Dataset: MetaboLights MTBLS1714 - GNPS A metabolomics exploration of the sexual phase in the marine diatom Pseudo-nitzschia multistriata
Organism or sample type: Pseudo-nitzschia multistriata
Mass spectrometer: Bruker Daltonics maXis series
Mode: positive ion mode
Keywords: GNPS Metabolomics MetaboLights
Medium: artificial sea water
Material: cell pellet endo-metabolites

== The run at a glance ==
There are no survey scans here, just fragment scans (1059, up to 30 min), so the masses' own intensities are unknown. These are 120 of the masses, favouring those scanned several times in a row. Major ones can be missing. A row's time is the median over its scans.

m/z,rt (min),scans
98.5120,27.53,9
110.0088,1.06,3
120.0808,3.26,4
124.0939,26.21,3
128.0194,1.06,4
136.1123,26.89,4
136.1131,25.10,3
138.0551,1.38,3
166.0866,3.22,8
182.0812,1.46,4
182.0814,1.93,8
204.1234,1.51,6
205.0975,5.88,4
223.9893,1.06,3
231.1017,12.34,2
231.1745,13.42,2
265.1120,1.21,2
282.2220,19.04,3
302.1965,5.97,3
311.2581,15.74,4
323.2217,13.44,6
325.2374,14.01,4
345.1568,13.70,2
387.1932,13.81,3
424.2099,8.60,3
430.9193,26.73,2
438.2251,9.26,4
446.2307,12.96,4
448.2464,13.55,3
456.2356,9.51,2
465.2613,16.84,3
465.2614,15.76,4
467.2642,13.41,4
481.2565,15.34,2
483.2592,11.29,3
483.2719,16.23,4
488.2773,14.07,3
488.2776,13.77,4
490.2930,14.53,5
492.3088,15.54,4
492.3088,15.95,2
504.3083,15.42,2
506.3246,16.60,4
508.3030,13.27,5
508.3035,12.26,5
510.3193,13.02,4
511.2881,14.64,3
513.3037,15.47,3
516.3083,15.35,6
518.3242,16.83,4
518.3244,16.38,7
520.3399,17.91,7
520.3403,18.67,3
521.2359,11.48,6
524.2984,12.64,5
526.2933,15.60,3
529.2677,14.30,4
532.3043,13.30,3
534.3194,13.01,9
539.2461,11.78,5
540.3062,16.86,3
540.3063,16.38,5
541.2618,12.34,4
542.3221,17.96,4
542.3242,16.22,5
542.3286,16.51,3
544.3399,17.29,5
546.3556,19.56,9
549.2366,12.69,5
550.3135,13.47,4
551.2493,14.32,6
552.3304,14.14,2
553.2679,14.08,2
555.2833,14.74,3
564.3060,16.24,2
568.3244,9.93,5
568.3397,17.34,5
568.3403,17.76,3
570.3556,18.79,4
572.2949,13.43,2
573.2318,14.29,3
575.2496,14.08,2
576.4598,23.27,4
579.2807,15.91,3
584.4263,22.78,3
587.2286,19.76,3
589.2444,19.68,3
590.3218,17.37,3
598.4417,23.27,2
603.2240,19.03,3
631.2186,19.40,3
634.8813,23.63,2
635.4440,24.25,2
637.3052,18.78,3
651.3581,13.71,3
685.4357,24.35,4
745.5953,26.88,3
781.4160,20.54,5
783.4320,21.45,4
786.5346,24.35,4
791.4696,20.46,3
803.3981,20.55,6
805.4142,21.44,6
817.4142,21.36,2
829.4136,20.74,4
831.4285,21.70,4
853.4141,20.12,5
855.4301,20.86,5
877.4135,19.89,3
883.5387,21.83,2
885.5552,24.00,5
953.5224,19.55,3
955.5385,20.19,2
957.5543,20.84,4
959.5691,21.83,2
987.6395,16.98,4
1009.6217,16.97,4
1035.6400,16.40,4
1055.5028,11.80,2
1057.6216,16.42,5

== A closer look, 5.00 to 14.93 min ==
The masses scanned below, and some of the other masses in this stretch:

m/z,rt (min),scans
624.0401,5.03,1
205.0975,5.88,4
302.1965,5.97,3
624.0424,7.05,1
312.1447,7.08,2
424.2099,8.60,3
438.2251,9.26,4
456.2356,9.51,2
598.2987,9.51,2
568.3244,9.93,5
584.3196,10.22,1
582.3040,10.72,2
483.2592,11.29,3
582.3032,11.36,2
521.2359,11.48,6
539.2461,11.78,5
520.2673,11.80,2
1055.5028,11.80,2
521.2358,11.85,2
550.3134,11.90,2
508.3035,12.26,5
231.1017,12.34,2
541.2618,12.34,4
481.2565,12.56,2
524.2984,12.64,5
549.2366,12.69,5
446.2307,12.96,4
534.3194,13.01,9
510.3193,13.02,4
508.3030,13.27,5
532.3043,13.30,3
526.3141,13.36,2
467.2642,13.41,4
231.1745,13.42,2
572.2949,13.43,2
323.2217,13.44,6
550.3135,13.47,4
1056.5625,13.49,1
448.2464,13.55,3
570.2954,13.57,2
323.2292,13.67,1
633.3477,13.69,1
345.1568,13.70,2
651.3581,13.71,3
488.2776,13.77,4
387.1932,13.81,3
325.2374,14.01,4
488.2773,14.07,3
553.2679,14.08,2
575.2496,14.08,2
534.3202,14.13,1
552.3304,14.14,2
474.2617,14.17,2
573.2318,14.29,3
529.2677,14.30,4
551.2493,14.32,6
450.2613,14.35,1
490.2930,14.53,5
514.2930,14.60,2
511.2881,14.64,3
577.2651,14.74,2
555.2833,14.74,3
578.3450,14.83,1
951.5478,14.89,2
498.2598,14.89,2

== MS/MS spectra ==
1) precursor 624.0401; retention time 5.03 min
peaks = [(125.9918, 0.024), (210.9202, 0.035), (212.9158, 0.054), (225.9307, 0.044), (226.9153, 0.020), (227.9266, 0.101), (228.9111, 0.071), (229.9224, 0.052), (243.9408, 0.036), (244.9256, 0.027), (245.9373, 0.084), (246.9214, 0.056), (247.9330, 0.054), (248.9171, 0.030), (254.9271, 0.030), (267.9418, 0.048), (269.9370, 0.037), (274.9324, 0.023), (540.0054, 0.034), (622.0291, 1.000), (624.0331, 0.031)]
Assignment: Likely inorganic or metal-containing ion. Confidence 0.80.

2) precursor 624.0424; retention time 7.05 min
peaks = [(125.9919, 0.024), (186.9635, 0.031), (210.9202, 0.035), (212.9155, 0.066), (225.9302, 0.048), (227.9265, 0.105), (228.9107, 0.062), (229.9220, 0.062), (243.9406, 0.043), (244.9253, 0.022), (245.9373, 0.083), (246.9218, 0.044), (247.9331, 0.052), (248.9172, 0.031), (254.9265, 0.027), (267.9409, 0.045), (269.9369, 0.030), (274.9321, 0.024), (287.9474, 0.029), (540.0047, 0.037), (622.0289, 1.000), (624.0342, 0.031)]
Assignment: Likely inorganic or metal-containing ion. Confidence 0.80.

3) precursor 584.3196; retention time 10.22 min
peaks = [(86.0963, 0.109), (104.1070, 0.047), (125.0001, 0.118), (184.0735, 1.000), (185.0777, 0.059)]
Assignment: By mass alone: 86.0963 C5H12N+. Ranked ion formulas (unconfirmed): C31H47NNaO8+, score 0.47.

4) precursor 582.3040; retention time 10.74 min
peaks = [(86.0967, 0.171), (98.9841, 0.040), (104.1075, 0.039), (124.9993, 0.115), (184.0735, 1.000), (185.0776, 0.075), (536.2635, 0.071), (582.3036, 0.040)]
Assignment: By mass alone: 86.0967 C5H12N+. Ranked ion formulas (unconfirmed): C31H45NNaO8+, score 0.47.

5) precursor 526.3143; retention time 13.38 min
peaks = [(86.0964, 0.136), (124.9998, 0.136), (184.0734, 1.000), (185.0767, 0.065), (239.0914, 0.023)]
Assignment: A weak lead: PC 16:0;O, C24H48NO9P, [M+H]+. Confidence 0.97.
Fragment ions: 184.0734: C5H15NO4P+; 124.9998: C2H6O4P+; 86.0964: C5H12N+

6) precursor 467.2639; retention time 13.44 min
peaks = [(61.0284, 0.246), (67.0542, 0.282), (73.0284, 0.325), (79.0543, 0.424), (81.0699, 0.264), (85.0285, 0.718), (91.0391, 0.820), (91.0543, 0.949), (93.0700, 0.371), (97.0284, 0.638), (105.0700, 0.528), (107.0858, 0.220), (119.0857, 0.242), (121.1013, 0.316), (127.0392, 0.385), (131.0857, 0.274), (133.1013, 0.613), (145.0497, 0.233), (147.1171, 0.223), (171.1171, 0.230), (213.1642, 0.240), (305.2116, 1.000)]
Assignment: Likely the lipid MGMG 16:4 (C25H40O9, [M+H-H2O]+). Confidence 0.79.
Fragment ions: 305.2116: C19H29O3+; 213.1642: C16H21+; 171.1171: C13H15+; 147.1171: C11H15+; 145.0497: C6H9O4+; 133.1013: C10H13+; 131.0857: C10H11+; 127.0392: C6H7O3+; 121.1013: C9H13+; 119.0857: C9H11+; 107.0858: C8H11+; 105.0700: C8H9+; 97.0284: C5H5O2+; 93.0700: C7H9+; 91.0543: C7H7+; 91.0391: C3H7O3+; 85.0285: C4H5O2+; 81.0699: C6H9+; 79.0543: C6H7+; 73.0284: C3H5O2+; 67.0542: C5H7+; 61.0284: C2H5O2+

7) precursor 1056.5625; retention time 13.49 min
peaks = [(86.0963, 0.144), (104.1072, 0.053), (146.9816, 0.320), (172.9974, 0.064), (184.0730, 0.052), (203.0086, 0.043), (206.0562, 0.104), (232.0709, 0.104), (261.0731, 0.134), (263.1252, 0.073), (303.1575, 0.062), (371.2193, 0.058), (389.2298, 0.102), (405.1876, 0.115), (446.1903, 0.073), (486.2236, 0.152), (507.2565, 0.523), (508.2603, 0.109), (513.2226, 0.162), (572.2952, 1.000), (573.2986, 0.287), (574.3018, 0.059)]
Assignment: By mass alone: 104.1072 C5H14NO+, 86.0963 C5H12N+.

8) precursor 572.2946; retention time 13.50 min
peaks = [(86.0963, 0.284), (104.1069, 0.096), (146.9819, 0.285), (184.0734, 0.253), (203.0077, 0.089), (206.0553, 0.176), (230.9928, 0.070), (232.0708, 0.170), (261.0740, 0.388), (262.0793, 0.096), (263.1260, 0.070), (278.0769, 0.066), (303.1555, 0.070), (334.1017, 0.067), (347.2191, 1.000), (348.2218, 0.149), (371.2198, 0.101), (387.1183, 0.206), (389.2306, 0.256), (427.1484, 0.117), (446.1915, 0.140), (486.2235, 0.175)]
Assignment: Tentative composition C26H48NNaO9P+. This ion alone may not settle the call. Confidence 0.76.
Fragment ions: 446.1915: C18H34NNaO8P+; 427.1484: C18H29NaO8P+; 387.1183: C15H25NaO8P+; 347.2191: C19H32NaO4+; 334.1017: C11H22NNaO7P+; 278.0769: C8H18NNaO6P+; 263.1260: C13H20NaO4+; 232.0708: C7H16NNaO4P+; 206.0553: C5H14NNaO4P+; 203.0077: C5H9NaO5P+; 146.9819: C2H5NaO4P+; 104.1069: C5H14NO+; 86.0963: C5H12N+

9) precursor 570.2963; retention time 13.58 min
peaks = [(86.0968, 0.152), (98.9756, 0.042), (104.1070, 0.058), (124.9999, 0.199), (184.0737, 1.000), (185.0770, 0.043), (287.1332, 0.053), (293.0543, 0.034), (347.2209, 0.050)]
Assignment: By mass alone: 104.1070 C5H14NO+, 86.0968 C5H12N+.

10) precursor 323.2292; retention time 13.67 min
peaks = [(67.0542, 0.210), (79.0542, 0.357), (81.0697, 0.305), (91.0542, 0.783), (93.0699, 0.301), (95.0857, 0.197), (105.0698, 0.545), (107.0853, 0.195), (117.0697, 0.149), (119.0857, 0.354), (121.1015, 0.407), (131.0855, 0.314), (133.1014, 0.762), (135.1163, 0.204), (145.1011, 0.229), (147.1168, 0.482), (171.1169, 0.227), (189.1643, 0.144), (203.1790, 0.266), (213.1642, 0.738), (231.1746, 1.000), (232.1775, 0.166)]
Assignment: By mass alone: 121.1015 C9H13+, 119.0857 C9H11+, 117.0697 C9H9+, 107.0853 C8H11+, 105.0698 C8H9+, 95.0857 C7H11+, 93.0699 C7H9+, 91.0542 C7H7+, 81.0697 C6H9+, 79.0542 C6H7+, 67.0542 C5H7+. Possible markers: 91.0542 (benzyl or tropylium).

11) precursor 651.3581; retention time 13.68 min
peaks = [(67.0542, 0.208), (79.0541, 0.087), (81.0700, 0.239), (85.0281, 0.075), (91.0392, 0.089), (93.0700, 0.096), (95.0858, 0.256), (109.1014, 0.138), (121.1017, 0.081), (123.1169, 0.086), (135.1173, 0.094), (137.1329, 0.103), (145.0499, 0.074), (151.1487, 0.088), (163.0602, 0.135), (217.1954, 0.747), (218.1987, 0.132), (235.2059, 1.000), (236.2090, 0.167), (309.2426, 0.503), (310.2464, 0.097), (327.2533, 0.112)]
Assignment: Tentative composition C31H55O14+.
Fragment ions: 327.2533: C19H35O4+; 309.2426: C19H33O3+; 235.2059: C16H27O+; 217.1954: C16H25+; 163.0602: C6H11O5+; 151.1487: C11H19+; 145.0499: C6H9O4+; 137.1329: C10H17+; 135.1173: C10H15+; 123.1169: C9H15+; 121.1017: C9H13+; 109.1014: C8H13+; 95.0858: C7H11+; 93.0700: C7H9+; 91.0392: C3H7O3+; 85.0281: C4H5O2+; 81.0700: C6H9+; 79.0541: C6H7+; 67.0542: C5H7+

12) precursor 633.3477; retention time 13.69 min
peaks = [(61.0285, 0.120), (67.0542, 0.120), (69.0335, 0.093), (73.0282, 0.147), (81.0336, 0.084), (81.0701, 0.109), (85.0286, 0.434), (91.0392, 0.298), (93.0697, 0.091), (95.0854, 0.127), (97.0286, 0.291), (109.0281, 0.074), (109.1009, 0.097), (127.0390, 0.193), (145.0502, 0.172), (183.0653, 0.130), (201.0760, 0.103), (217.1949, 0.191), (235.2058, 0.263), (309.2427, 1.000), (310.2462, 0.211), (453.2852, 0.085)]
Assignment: Tentative composition C31H53O13+.
Fragment ions: 453.2852: C25H41O7+; 309.2427: C19H33O3+; 235.2058: C16H27O+; 217.1949: C16H25+; 201.0760: C9H13O5+; 183.0653: C9H11O4+; 145.0502: C6H9O4+; 127.0390: C6H7O3+; 109.1009: C8H13+; 109.0281: C6H5O2+; 97.0286: C5H5O2+; 95.0854: C7H11+; 93.0697: C7H9+; 91.0392: C3H7O3+; 85.0286: C4H5O2+; 81.0701: C6H9+; 81.0336: C5H5O+; 73.0282: C3H5O2+; 69.0335: C4H5O+; 67.0542: C5H7+; 61.0285: C2H5O2+

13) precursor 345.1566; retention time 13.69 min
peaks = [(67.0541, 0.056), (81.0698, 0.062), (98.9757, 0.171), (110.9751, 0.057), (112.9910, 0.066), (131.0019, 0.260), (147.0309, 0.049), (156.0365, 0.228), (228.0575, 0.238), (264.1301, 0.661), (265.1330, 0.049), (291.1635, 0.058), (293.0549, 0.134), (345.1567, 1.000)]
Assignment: By mass alone: 81.0698 C6H9+, 67.0541 C5H7+.

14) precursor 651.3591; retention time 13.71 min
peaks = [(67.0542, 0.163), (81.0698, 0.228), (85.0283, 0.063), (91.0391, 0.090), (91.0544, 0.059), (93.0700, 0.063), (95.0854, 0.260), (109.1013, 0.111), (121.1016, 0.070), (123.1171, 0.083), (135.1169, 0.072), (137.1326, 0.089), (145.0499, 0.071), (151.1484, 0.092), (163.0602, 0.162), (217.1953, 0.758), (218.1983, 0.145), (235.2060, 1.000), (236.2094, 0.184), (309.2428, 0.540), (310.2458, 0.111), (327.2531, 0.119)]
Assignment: Tentative composition C31H55O14+.
Fragment ions: 327.2531: C19H35O4+; 309.2428: C19H33O3+; 235.2060: C16H27O+; 217.1953: C16H25+; 163.0602: C6H11O5+; 151.1484: C11H19+; 145.0499: C6H9O4+; 137.1326: C10H17+; 135.1169: C10H15+; 123.1171: C9H15+; 121.1016: C9H13+; 109.1013: C8H13+; 95.0854: C7H11+; 93.0700: C7H9+; 91.0544: C7H7+; 91.0391: C3H7O3+; 85.0283: C4H5O2+; 81.0698: C6H9+; 67.0542: C5H7+

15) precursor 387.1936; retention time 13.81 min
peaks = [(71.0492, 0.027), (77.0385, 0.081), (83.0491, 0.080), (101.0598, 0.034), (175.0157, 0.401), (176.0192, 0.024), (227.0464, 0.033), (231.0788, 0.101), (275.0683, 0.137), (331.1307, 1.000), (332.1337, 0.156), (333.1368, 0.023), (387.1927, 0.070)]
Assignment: Tentative composition C19H32O6P+. Confidence 0.66.
Fragment ions: 387.1927: C19H32O6P+ (precursor); 331.1307: C15H24O6P+ loss of C4H8; 275.0683: C11H16O6P+; 231.0788: C10H16O4P+; 175.0157: C6H8O4P+; 83.0491: C5H7O+; 77.0385: C6H5+
Structure candidates for C19H31O6P [M+H]+, most likely first: CC(C)(C)c1ccc(OP2(=O)OCC(CO)(CO)CO2)c(C(C)(C)C)c1 (in silico) 0.18; something else 0.82

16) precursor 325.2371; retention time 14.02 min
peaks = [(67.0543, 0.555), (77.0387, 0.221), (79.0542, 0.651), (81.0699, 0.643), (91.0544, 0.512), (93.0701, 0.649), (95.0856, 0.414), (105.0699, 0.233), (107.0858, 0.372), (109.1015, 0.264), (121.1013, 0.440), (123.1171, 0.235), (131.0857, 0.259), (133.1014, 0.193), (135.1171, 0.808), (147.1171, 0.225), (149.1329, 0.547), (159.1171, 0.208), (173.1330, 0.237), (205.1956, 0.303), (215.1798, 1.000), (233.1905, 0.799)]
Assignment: Likely the lipid MG 16:3 (C19H32O4, [M+H]+). Confidence 0.87.
Fragment ions: 233.1905: C16H25O+ loss of C3H8O3; 215.1798: C16H23+; 205.1956: C15H25+; 173.1330: C13H17+; 159.1171: C12H15+; 149.1329: C11H17+; 147.1171: C11H15+; 135.1171: C10H15+; 133.1014: C10H13+; 131.0857: C10H11+; 123.1171: C9H15+; 121.1013: C9H13+; 109.1015: C8H13+; 107.0858: C8H11+; 105.0699: C8H9+; 95.0856: C7H11+; 93.0701: C7H9+; 91.0544: C7H7+; 81.0699: C6H9+; 79.0542: C6H7+; 77.0387: C6H5+; 67.0543: C5H7+

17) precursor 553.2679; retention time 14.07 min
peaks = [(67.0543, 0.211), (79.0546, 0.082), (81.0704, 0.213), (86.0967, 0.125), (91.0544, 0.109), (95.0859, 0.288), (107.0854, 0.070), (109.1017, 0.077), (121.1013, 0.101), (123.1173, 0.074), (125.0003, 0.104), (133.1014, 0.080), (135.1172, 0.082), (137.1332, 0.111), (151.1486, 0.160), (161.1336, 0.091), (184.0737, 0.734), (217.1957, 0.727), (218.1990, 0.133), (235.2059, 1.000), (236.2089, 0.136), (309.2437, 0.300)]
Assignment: By mass alone: 151.1486 C11H19+, 137.1332 C10H17+, 135.1172 C10H15+, 133.1014 C10H13+, 123.1173 C9H15+, 121.1013 C9H13+, 109.1017 C8H13+, 107.0854 C8H11+, 95.0859 C7H11+, 91.0544 C7H7+, 86.0967 C5H12N+, 81.0704 C6H9+, 79.0546 C6H7+, 67.0543 C5H7+.

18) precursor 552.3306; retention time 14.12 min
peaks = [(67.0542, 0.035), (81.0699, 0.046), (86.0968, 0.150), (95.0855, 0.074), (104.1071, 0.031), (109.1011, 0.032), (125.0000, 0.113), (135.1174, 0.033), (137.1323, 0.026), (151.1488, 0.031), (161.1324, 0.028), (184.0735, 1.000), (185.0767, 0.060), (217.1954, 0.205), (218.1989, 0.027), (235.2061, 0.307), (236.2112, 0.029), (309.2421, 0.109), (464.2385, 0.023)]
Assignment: Tentative composition C26H51NO9P+. Confidence 0.77.
Fragment ions: 309.2421: C19H33O3+; 235.2061: C16H27O+; 217.1954: C16H25+; 184.0735: C5H15NO4P+; 125.0000: C2H6O4P+; 95.0855: C7H11+; 86.0968: C5H12N+; 81.0699: C6H9+

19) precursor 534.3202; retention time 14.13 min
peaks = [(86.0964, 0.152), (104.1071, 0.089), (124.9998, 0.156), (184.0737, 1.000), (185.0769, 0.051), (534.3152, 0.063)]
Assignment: Likely the lipid PC 18:2 (C26H48NO8P, [M+H]+). Confidence 0.72.
Fragment ions: 534.3152: C26H49NO8P+ (precursor); 184.0737: C5H15NO4P+; 124.9998: C2H6O4P+; 104.1071: C5H14NO+; 86.0964: C5H12N+

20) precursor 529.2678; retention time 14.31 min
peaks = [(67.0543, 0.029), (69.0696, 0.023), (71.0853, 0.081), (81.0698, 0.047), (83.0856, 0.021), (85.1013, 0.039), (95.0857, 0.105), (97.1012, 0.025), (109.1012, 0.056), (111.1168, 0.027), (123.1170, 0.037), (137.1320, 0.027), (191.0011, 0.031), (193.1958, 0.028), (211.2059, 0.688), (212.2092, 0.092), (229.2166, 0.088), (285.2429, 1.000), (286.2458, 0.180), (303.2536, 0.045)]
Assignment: A weak lead: SQMG 14:0, C23H44O11S, [M+H]+. Confidence 0.66.
Fragment ions: 303.2536: C17H35O4+; 285.2429: C17H33O3+; 229.2166: C14H29O2+; 211.2059: C14H27O+; 109.1012: C8H13+; 95.0857: C7H11+; 81.0698: C6H9+; 71.0853: C5H11+

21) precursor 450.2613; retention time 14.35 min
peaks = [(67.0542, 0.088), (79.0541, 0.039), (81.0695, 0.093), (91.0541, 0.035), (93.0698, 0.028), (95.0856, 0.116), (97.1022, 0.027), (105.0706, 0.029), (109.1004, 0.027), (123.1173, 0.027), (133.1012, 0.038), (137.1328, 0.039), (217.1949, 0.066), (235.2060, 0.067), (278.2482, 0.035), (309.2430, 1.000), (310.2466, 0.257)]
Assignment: LPE 16:2, C21H40NO7P, [M+H]+; lysophosphatidylethanolamine by its class-specific fragments. The chain is known only by its carbons and double bonds.
Fragment ions: 309.2430: C19H33O3+; 235.2060: C16H27O+; 217.1949: C16H25+; 95.0856: C7H11+; 81.0695: C6H9+; 67.0542: C5H7+

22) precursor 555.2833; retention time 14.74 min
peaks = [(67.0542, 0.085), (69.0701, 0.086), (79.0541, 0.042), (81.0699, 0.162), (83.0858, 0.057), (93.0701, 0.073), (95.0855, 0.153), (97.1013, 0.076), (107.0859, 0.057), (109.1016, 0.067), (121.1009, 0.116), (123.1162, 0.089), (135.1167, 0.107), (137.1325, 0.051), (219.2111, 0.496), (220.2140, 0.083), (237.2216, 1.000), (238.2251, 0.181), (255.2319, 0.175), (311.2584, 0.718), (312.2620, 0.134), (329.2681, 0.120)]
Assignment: C25H47O11S+; most likely C25H46O11S as [M+H]+. No structure assigned. Confidence 0.85. Likely class: Glycerolipids.
Fragment ions: 329.2681: C19H37O4+; 311.2584: C19H35O3+; 255.2319: C16H31O2+; 237.2216: C16H29O+; 219.2111: C16H27+; 137.1325: C10H17+; 135.1167: C10H15+; 123.1162: C9H15+; 121.1009: C9H13+; 109.1016: C8H13+; 107.0859: C8H11+; 97.1013: C7H13+; 95.0855: C7H11+; 93.0701: C7H9+; 83.0858: C6H11+; 81.0699: C6H9+; 79.0541: C6H7+; 69.0701: C5H9+; 67.0542: C5H7+

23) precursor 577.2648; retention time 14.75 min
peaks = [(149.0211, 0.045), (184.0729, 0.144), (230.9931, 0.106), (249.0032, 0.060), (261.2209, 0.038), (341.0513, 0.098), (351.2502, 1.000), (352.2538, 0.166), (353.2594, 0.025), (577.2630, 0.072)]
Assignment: Comes out with scan 22, and together they fit one molecule, C25H46O11S, as [M+H]+ there and [M+Na]+ here. A weak lead: SQMG 16:1, C25H46O11S, [M+Na]+. Confidence 0.56.
Fragment ions: 577.2630: C25H46NaO11S+ (precursor); 351.2502: C19H36NaO4+; 341.0513: C9H18NaO10S+; 149.0211: C6H6NaO3+

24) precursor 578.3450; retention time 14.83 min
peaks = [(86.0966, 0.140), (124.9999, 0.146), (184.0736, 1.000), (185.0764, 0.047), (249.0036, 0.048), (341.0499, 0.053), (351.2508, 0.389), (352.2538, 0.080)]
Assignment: Likely the lipid PC 20:2;O (C28H52NO9P, [M+H]+). Confidence 0.73.
Fragment ions: 184.0736: C5H15NO4P+; 124.9999: C2H6O4P+; 86.0966: C5H12N+

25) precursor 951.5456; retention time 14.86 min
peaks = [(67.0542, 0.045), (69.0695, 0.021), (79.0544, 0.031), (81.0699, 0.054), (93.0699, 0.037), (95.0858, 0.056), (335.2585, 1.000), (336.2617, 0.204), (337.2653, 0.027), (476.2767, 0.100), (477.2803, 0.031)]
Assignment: Tentative composition C46H85N2O14P2+. This ion alone may not settle the call. Confidence 0.56.
Fragment ions: 476.2767: C23H43NO7P+; 335.2585: C21H35O3+; 95.0858: C7H11+; 81.0699: C6H9+; 67.0542: C5H7+

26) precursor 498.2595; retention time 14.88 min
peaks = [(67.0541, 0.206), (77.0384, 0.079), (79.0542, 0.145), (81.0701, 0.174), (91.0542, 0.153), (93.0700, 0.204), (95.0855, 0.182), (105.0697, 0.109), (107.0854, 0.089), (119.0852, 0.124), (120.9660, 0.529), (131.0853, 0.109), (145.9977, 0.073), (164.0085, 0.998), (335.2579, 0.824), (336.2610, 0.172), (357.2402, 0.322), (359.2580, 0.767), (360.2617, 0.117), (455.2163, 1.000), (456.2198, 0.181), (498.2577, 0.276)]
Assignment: C23H42NNaO7P+; most likely C23H42NO7P as [M+Na]+. No structure assigned. Confidence 0.95. Likely class: Glycerophospholipids.
Fragment ions: 498.2577: C23H42NNaO7P+ (precursor); 455.2163: C21H37NaO7P+ loss of C2H5N; 357.2402: C21H34NaO3+; 335.2579: C21H35O3+; 164.0085: C2H8NNaO4P+; 145.9977: C2H6NNaO3P+; 131.0853: C10H11+; 119.0852: C9H11+; 107.0854: C8H11+; 105.0697: C8H9+; 95.0855: C7H11+; 93.0700: C7H9+; 91.0542: C7H7+; 81.0701: C6H9+; 79.0542: C6H7+; 77.0384: C6H5+; 67.0541: C5H7+

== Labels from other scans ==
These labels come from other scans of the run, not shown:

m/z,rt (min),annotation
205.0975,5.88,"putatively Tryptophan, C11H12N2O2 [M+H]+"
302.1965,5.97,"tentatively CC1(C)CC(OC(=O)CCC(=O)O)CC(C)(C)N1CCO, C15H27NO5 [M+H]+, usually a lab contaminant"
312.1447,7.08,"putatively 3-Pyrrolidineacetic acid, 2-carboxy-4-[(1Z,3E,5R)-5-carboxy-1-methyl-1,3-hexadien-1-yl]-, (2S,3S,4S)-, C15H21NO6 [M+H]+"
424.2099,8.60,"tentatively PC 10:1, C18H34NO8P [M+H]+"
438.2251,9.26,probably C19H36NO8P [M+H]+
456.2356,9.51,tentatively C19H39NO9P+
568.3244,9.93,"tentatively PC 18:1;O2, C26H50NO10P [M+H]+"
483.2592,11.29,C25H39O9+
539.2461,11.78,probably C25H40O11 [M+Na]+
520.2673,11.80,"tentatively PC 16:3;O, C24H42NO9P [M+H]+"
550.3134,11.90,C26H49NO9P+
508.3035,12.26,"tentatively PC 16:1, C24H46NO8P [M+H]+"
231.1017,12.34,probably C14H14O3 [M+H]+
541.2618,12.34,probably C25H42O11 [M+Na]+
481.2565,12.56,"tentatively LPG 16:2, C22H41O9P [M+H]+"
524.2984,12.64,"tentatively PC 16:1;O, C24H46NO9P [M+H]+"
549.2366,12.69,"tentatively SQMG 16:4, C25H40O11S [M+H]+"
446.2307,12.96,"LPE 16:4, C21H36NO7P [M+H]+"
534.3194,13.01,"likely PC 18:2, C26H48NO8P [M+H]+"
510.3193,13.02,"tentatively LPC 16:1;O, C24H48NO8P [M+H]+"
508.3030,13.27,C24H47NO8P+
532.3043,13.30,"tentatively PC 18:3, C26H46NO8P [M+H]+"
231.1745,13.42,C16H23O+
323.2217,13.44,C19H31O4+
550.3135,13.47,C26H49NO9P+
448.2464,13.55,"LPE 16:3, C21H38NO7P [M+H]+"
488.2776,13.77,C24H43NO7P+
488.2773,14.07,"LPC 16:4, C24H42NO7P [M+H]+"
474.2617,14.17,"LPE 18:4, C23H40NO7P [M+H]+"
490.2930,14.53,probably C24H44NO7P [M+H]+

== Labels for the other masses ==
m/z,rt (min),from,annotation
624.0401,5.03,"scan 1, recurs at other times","probably an inorganic or metal-containing ion (perhaps background, or a peak's tail)"
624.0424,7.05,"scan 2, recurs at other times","probably an inorganic or metal-containing ion (perhaps background, or a peak's tail)"
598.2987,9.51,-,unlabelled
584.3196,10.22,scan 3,unlabelled
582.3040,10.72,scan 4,unlabelled
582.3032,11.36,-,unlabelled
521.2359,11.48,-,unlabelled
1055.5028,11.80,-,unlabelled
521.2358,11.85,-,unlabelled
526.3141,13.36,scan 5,"tentatively PC 16:0;O, C24H48NO9P [M+H]+"
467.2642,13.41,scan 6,"likely MGMG 16:4, C25H40O9 [M+H-H2O]+"
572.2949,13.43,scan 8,tentatively C26H48NNaO9P+
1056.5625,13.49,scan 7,unlabelled
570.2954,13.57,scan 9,unlabelled
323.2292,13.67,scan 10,unlabelled
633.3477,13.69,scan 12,tentatively C31H53O13+
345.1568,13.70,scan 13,unlabelled
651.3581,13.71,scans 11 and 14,tentatively C31H55O14+
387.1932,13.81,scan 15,tentatively C19H32O6P+
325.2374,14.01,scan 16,"likely MG 16:3, C19H32O4 [M+H]+"
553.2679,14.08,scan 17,unlabelled
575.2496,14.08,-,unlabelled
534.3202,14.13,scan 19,"likely PC 18:2, C26H48NO8P [M+H]+"
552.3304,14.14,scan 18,tentatively C26H51NO9P+
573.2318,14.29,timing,probably [M+2Na-H]+ of the molecule that gives 529.2677 (tentatively SQMG 14:0)
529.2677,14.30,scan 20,"tentatively SQMG 14:0, C23H44O11S [M+H]+"
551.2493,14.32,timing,probably [M+Na]+ of the molecule that gives 529.2677 (tentatively SQMG 14:0)
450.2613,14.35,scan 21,"LPE 16:2, C21H40NO7P [M+H]+"
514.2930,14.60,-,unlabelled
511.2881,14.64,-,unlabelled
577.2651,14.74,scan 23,"tentatively SQMG 16:1, C25H46O11S [M+Na]+"
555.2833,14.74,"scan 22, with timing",probably [M+H]+ of the molecule that gives 577.2651 (tentatively SQMG 16:1)
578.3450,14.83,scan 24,"likely PC 20:2;O, C28H52NO9P [M+H]+"
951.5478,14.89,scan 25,tentatively C46H85N2O14P2+
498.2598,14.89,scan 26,probably C23H42NO7P [M+Na]+

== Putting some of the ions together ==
- At 14.30 min, 3 masses probably come from one molecule, tentatively SQMG 14:0 (C23H44O11S): 529.2677 [M+H]+, 551.2493 [M+Na]+ and 573.2318 [M+2Na-H]+.
- At 14.74 min, 2 masses probably come from one molecule, tentatively SQMG 16:1 (C25H46O11S): 577.2651 [M+Na]+ and 555.2833 [M+H]+.